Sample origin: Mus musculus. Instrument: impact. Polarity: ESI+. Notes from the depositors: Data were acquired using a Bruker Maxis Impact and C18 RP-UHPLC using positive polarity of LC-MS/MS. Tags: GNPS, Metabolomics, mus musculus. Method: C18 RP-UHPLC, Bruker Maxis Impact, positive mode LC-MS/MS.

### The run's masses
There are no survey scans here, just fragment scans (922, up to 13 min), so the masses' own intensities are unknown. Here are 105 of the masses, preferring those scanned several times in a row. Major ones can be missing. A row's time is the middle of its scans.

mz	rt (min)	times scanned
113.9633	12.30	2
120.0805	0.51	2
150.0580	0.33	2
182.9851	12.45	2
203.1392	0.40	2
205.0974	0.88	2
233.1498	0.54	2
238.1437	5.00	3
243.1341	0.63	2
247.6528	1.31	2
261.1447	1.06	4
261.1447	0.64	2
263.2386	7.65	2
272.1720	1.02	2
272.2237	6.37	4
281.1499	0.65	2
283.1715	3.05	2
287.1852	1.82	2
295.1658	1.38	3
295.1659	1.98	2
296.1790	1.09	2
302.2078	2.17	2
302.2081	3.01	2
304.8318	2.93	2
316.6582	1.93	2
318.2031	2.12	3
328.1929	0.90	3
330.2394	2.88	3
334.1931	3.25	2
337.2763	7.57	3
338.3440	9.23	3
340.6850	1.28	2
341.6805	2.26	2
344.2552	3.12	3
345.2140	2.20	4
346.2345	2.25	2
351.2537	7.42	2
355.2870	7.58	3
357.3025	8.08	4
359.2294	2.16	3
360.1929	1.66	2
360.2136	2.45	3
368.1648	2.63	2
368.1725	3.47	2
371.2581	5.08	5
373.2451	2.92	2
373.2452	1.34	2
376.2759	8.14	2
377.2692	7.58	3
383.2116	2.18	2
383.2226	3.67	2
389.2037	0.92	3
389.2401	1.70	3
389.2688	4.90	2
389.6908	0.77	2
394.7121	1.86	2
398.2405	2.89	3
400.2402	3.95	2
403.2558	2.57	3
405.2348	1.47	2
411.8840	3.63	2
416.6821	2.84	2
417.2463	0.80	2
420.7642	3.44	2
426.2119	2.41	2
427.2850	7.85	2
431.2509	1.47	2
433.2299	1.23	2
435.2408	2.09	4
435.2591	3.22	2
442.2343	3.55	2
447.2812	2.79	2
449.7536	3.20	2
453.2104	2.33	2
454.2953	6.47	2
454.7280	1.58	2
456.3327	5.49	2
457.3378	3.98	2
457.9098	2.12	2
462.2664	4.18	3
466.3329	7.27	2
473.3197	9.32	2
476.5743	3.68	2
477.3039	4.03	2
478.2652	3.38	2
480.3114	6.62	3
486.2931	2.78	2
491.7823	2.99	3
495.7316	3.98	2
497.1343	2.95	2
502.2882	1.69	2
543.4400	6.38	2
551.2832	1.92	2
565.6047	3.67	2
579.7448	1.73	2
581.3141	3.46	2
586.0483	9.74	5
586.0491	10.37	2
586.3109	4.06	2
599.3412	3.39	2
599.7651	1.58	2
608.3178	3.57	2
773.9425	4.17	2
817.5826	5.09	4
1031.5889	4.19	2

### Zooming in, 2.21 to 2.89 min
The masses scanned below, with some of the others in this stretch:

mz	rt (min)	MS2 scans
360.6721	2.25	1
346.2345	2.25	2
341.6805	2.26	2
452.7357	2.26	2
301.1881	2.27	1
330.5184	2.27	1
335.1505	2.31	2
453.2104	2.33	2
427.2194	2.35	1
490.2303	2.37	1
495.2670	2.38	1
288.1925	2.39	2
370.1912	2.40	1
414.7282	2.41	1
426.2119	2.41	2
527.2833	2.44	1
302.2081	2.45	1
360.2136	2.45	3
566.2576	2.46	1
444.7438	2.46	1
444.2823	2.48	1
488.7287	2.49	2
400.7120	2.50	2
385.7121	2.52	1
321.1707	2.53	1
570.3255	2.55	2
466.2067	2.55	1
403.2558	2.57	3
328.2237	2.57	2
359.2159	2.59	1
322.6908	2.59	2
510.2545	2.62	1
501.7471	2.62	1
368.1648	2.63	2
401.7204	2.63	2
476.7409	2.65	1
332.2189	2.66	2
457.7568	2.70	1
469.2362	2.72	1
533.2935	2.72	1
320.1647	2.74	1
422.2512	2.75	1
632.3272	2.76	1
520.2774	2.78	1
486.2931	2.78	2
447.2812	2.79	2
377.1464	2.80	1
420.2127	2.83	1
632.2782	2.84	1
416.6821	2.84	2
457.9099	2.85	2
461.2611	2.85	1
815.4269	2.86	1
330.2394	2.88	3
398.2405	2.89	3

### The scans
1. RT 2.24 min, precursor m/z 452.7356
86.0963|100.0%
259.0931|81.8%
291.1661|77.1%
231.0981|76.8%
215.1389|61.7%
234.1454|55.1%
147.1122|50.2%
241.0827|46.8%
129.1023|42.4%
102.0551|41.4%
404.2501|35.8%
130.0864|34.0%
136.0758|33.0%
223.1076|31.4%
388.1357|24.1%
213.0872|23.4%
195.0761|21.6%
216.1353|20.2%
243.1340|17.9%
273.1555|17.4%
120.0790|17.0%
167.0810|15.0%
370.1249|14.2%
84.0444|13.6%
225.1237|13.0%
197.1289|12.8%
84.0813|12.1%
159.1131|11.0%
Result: Low-mass fragments fit 102.0551 C4H8NO2+, 86.0963 C5H12N+, 84.0813 C5H10N+. Possible markers: 86.0963 (leucine or isoleucine immonium).

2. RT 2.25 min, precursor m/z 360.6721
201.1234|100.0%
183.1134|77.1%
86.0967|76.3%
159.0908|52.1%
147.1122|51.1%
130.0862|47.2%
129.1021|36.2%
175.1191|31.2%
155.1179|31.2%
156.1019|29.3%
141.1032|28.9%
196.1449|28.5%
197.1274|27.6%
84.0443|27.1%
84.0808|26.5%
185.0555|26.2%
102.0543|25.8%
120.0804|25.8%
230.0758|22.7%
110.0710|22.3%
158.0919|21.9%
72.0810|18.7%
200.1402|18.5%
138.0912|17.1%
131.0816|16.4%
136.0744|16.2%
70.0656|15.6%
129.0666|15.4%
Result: Low-mass fragments fit 102.0543 C4H8NO2+, 86.0967 C5H12N+, 84.0808 C5H10N+, 72.0810 C4H10N+, 70.0656 C4H8N+. Possible markers: 86.0967 (leucine or isoleucine immonium), 84.0808 (lysine or pipecolate immonium), 70.0656 (proline immonium).

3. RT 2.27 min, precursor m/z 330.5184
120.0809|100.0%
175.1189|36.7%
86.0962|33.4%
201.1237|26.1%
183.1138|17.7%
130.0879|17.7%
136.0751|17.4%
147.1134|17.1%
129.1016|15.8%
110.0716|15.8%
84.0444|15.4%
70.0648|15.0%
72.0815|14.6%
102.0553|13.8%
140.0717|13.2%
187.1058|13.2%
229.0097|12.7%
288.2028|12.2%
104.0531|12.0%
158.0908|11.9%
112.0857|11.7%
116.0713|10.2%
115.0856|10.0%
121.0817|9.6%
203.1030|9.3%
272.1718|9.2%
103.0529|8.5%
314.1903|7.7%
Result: Low-mass fragments fit 116.0713 C5H10NO2+, 102.0553 C4H8NO2+, 86.0962 C5H12N+, 72.0815 C4H10N+, 70.0648 C4H8N+. Possible markers: 86.0962 (leucine or isoleucine immonium), 70.0648 (proline immonium).

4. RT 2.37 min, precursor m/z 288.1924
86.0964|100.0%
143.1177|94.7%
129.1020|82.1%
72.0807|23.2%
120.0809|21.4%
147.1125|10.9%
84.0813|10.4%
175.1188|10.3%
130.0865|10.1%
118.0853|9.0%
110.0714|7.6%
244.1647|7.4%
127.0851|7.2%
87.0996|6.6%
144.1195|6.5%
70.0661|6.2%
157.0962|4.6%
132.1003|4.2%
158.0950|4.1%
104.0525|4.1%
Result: Likely formula C13H25N3O4 ([M+H]+, ion C13H26N3O4+).
Chance of each structure for C13H25N3O4 [M+H]+: 8% Gly-Ile-Val, CCC(C)C(NC(=O)CN)C(=O)NC(C(=O)O)C(C)C; 5% Gly-Leu-Val, CC(C)CC(NC(=O)CN)C(=O)NC(C(=O)O)C(C)C; 4% Leu-Gly-Val, CC(C)CC(N)C(=O)NCC(=O)NC(C(=O)O)C(C)C; 83% something else

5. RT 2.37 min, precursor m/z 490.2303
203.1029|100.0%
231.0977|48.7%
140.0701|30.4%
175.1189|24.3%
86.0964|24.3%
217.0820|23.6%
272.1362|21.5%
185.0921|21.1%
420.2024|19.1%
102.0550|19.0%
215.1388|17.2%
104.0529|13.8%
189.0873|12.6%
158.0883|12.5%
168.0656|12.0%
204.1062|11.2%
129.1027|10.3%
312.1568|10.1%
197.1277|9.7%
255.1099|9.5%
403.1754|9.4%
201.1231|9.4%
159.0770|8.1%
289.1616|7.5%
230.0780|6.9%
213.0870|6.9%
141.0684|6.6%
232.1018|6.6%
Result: Low-mass fragments fit 102.0550 C4H8NO2+, 86.0964 C5H12N+. Possible markers: 86.0964 (leucine or isoleucine immonium).

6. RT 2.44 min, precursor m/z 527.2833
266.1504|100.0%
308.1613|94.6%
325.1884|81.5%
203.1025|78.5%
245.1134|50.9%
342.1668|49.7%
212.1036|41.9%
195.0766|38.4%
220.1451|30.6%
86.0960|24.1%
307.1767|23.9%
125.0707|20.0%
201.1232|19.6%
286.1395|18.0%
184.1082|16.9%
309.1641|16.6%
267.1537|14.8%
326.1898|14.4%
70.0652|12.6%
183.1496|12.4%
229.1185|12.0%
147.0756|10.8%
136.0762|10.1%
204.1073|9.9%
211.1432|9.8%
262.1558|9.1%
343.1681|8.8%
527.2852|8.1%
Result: Peaks explained: 266.1504 C13H20N3O3+, 212.1036 C9H14N3O3+, 195.0766 C9H11N2O3+. Likely formula C23H38N6O8 ([M+H]+, ion C23H39N6O8+).
Chance of each structure for C23H38N6O8 [M+H]+: 7% CC(C)CC(NC(=O)C1CCCN1C(=O)C(N)CC(N)=O)C(=O)N1CCCC1C(=O)NC(CO)C(=O)O (in silico); 4% CCC(C)C(NC(=O)C1CCCN1C(=O)C(N)CC(N)=O)C(=O)N1CCCC1C(=O)NC(CO)C(=O)O (in silico); 89% something else

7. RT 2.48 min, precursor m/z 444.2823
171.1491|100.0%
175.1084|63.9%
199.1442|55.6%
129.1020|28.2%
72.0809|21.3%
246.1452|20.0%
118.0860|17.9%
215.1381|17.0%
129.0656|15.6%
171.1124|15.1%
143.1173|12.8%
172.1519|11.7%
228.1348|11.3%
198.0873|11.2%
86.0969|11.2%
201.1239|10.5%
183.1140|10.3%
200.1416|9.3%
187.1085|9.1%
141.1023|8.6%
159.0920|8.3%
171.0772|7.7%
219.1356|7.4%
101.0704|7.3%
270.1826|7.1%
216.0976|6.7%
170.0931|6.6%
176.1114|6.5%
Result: Fragment formulas: 246.1452 C10H20N3O4+, 215.1381 C10H19N2O3+, 199.1442 C10H19N2O2+, 171.1491 C9H19N2O+, 118.0860 C5H12NO2+, 72.0809 C4H10N+. Likely formula C20H37N5O6 ([M+H]+, ion C20H38N5O6+). Class: Polypeptides.
Chance of each structure for C20H37N5O6 [M+H]+: 21% CC(NC(=O)C(NC(=O)C(N)C(C)C)C(C)C)C(=O)NCC(=O)NC(C(=O)O)C(C)C (in silico); 79% something else

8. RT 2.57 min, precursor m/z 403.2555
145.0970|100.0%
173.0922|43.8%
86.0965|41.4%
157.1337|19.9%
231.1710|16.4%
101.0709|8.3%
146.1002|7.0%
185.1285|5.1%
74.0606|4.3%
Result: Fragments: 173.0922 C7H13N2O3+, 145.0970 C6H13N2O2+, 86.0965 C5H12N+. Likely formula C18H34N4O6 ([M+H]+, ion C18H35N4O6+).

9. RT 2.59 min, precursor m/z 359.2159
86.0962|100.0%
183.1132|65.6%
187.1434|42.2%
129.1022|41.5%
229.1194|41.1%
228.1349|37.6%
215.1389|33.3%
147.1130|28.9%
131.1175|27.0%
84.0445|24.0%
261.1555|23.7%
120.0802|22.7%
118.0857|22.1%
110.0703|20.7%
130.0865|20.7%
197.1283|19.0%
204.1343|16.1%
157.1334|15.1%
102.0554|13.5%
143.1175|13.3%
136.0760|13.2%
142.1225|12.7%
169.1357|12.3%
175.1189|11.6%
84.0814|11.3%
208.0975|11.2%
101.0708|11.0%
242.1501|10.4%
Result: Low-mass fragments fit 118.0857 C5H12NO2+, 102.0554 C4H8NO2+, 101.0708 C4H9N2O+, 86.0962 C5H12N+, 84.0814 C5H10N+. Possible markers: 86.0962 (leucine or isoleucine immonium).

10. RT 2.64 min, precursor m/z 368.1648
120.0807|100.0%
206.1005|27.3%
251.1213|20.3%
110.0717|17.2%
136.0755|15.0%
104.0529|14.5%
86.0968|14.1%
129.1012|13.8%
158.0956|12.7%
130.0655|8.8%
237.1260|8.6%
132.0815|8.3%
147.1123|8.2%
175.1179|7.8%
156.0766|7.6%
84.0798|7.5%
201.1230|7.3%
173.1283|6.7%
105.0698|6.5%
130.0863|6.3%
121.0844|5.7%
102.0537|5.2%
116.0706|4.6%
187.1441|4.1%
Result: Assigned ions: 251.1213 C13H19N2OS+, 206.1005 C12H16NS+, 158.0956 C11H12N+, 110.0717 C5H8N3+, 104.0529 C4H10NS+, 86.0968 C5H12N+. Likely formula C17H25N3O4S ([M+H]+, ion C17H26N3O4S+).
Chance of each structure for C17H25N3O4S [M+H]+: 47% Met-Phe-Ala, CSCCC(N)C(=O)NC(Cc1ccccc1)C(=O)NC(C)C(=O)O; 53% something else

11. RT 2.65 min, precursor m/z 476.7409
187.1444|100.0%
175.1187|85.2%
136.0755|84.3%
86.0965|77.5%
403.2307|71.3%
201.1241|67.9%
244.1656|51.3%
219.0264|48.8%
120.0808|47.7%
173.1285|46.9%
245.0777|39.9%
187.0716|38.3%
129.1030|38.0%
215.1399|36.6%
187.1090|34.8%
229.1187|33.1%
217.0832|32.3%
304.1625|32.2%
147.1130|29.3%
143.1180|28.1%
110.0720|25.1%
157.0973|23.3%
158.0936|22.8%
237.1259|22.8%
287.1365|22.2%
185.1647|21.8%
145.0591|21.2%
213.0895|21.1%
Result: Low-mass fragments fit 145.0591 C5H9N2O3+, 86.0965 C5H12N+. Possible markers: 86.0965 (leucine or isoleucine immonium).

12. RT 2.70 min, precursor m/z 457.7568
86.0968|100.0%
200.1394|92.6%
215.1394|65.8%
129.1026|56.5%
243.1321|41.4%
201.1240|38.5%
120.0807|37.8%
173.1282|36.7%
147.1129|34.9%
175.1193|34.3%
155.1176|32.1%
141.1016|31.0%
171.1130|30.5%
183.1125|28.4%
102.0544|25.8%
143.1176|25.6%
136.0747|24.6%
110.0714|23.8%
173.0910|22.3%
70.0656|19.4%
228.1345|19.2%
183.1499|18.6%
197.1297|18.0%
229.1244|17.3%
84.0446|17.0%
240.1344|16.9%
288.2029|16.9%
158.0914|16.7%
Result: Low-mass fragments fit 102.0544 C4H8NO2+, 86.0968 C5H12N+, 70.0656 C4H8N+. Possible markers: 86.0968 (leucine or isoleucine immonium), 70.0656 (proline immonium).

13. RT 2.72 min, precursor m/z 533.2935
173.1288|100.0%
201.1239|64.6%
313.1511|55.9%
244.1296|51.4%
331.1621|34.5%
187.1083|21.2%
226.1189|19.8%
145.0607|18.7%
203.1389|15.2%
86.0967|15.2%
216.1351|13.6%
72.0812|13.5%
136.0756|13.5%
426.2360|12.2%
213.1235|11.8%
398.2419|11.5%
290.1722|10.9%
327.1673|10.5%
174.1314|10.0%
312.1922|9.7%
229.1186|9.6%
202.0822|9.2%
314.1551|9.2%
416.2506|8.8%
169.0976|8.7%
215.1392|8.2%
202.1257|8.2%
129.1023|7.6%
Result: Fragments: 331.1621 C13H23N4O6+, 244.1296 C10H18N3O4+, 226.1189 C10H16N3O3+, 201.1239 C9H17N2O3+, 187.1083 C8H15N2O3+, 173.1288 C8H17N2O2+. Likely formula C22H40N6O9 ([M+H]+, ion C22H41N6O9+).

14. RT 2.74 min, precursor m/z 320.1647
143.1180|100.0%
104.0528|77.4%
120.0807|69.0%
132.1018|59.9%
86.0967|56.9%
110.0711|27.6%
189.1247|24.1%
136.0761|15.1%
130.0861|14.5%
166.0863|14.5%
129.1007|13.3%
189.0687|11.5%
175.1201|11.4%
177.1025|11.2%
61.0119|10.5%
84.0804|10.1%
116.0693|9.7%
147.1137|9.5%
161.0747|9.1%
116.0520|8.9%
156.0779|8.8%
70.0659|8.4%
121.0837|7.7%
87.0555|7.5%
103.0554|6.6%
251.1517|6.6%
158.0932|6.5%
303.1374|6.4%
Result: Assigned ions: 143.1180 C7H15N2O+, 132.1018 C6H14NO2+, 104.0528 C4H10NS+, 86.0967 C5H12N+. Likely formula C13H25N3O4S ([M+H]+, ion C13H26N3O4S+). Class: Carboxylic acids and derivatives.

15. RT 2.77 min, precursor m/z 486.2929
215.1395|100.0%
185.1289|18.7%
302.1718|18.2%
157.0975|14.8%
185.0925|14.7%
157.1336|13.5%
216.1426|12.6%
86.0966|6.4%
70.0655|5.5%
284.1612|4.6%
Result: Likely formula C22H39N5O7 ([M+H]+, ion C22H40N5O7+). Class: Polypeptides.
Chance of each structure for C22H39N5O7 [M+H]+: 9% CC(C)CC(N)C(=O)NC(C)C(=O)NC(CO)C(=O)N1CCCC1C(=O)NC(C(=O)O)C(C)C (in silico); 3% CC(C)CC(NC(=O)C(C)N)C(=O)NC(CO)C(=O)N1CCCC1C(=O)NC(C(=O)O)C(C)C (in silico); 88% something else

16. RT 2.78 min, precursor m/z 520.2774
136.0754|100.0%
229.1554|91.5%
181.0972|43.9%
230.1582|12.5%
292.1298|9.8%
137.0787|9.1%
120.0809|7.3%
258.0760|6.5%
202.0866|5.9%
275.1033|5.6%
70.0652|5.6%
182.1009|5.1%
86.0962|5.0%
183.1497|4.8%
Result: Assigned ions: 229.1554 C11H21N2O3+, 181.0972 C9H13N2O2+. Likely formula C25H37N5O7 ([M+H]+, ion C25H38N5O7+).
Chance of each structure for C25H37N5O7 [M+H]+: 7% CCC(C)C(NC(=O)C1CCCN1C(=O)C(CCC(N)=O)NC(=O)C(N)Cc1ccc(O)cc1)C(=O)O (in silico); 6% CC(C)CC(NC(=O)C1CCCN1C(=O)C(CCC(N)=O)NC(=O)C(N)Cc1ccc(O)cc1)C(=O)O (in silico); 4% CC(C)CC(NC(=O)C(CCC(N)=O)NC(=O)C(N)Cc1ccc(O)cc1)C(=O)N1CCCC1C(=O)O; 83% something else

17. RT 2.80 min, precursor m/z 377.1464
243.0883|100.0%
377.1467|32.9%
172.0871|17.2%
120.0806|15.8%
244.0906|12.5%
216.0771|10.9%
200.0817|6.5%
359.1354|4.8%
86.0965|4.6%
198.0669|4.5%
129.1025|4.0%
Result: Assigned product ions: 216.0771 C11H10N3O2+, 200.0817 C11H10N3O+, 172.0871 C10H10N3+. Riboflavin, Cc1cc2nc3c(=O)[nH]c(=O)nc-3n(CC(O)C(O)C(O)CO)c2cc1C; C17H20N4O6, [M+H]+. No standard was run. Class: Pteridines and derivatives.
Chance of each structure for C17H20N4O6 [M+H]+: 92% Riboflavin, Cc1cc2nc3c(=O)[nH]c(=O)nc-3n(CC(O)C(O)C(O)CO)c2cc1C; 8% something else

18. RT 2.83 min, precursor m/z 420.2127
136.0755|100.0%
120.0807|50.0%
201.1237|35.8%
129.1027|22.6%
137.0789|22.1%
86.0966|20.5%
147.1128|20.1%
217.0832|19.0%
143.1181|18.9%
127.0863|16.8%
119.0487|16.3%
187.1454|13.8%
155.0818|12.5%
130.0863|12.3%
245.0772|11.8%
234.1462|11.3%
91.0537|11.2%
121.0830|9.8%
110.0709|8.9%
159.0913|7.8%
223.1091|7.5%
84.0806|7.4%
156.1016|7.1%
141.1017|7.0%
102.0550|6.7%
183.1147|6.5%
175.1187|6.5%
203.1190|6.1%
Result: Low-mass fragments fit 102.0550 C4H8NO2+, 86.0966 C5H12N+, 84.0806 C5H10N+. Possible markers: 86.0966 (leucine or isoleucine immonium). Formula candidates: C21H30N3O6+, score 0.13.

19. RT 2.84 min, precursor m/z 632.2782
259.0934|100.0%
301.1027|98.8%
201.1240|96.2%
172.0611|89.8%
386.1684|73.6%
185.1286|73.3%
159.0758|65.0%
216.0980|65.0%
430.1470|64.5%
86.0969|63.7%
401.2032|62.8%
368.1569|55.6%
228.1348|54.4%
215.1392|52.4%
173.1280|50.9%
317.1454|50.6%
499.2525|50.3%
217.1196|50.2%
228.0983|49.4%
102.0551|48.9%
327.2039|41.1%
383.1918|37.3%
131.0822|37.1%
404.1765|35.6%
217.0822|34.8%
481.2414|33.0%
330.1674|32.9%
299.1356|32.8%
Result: Low-mass fragments fit 102.0551 C4H8NO2+, 86.0969 C5H12N+. Possible markers: 86.0969 (leucine or isoleucine immonium).

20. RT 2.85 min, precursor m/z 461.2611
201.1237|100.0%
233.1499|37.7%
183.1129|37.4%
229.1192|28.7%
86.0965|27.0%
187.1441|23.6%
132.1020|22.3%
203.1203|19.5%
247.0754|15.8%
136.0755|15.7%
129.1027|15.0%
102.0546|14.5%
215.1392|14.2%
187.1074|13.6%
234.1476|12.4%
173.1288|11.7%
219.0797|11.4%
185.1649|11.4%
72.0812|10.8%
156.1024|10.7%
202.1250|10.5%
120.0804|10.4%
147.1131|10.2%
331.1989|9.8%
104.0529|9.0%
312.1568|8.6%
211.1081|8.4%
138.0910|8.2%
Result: Peaks explained: 233.1499 C10H21N2O4+, 201.1237 C9H17N2O3+, 183.1129 C9H15N2O2+. Likely formula C20H36N4O8 ([M+H]+, ion C20H37N4O8+).
Chance of each structure for C20H36N4O8 [M+H]+: 8% CC(C)CC(NC(=O)C(NC(=O)C(NC(=O)C(N)CCC(=O)O)C(C)C)C(C)O)C(=O)O (in silico); 5% CCC(C)C(NC(=O)C(NC(=O)C(NC(=O)C(N)CCC(=O)O)C(C)C)C(C)O)C(=O)O (in silico); 87% something else

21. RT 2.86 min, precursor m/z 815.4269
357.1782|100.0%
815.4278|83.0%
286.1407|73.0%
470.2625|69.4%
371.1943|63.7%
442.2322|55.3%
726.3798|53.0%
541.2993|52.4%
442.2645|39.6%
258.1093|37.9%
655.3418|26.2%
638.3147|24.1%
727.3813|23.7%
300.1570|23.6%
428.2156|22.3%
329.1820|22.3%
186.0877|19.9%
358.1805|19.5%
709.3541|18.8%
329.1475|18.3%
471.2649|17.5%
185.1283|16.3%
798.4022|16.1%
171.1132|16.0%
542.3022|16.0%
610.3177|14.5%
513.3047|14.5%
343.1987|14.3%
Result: Precursor loses NH3 to 798.4022. Fragment formulas: 726.3798 C31H52N9O11+, 186.0877 C7H12N3O3+. Tentative composition C34H59N10O13+.

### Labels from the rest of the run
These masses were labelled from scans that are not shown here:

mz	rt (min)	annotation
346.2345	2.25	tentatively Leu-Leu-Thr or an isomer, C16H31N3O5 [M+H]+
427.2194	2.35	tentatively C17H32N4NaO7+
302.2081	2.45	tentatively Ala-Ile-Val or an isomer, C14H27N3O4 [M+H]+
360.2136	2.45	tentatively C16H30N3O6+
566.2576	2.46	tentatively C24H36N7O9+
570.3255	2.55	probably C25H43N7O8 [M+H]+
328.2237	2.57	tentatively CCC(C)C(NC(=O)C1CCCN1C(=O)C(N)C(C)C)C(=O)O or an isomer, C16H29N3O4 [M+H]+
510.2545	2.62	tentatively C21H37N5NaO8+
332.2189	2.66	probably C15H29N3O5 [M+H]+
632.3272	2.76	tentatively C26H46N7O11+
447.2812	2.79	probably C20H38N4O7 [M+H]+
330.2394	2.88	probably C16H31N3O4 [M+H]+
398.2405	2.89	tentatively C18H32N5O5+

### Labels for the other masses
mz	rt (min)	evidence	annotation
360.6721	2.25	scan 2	no label
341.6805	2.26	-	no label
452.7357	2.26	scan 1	no label
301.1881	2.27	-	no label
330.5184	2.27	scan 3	no label
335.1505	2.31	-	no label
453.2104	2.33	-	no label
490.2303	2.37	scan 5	no label
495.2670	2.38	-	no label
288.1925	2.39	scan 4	probably C13H25N3O4 [M+H]+
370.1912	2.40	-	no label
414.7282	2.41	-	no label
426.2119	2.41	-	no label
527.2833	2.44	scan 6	probably C23H38N6O8 [M+H]+
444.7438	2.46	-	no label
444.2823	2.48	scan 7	probably C20H37N5O6 [M+H]+
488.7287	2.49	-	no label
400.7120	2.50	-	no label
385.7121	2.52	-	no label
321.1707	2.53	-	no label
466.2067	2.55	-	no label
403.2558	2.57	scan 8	probably C18H34N4O6 [M+H]+
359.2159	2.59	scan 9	no label
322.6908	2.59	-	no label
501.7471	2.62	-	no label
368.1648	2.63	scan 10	probably C17H25N3O4S [M+H]+
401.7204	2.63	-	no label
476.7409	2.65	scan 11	no label
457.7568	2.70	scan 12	no label
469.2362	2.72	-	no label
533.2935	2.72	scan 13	probably C22H40N6O9 [M+H]+
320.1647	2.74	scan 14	probably C13H25N3O4S [M+H]+
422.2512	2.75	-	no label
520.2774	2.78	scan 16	probably C25H37N5O7 [M+H]+
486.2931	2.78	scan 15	probably C22H39N5O7 [M+H]+
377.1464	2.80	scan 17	Riboflavin, C17H20N4O6 [M+H]+
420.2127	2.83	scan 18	no label
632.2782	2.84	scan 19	no label
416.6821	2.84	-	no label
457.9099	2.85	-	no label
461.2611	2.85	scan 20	probably C20H36N4O8 [M+H]+
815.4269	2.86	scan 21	tentatively C34H59N10O13+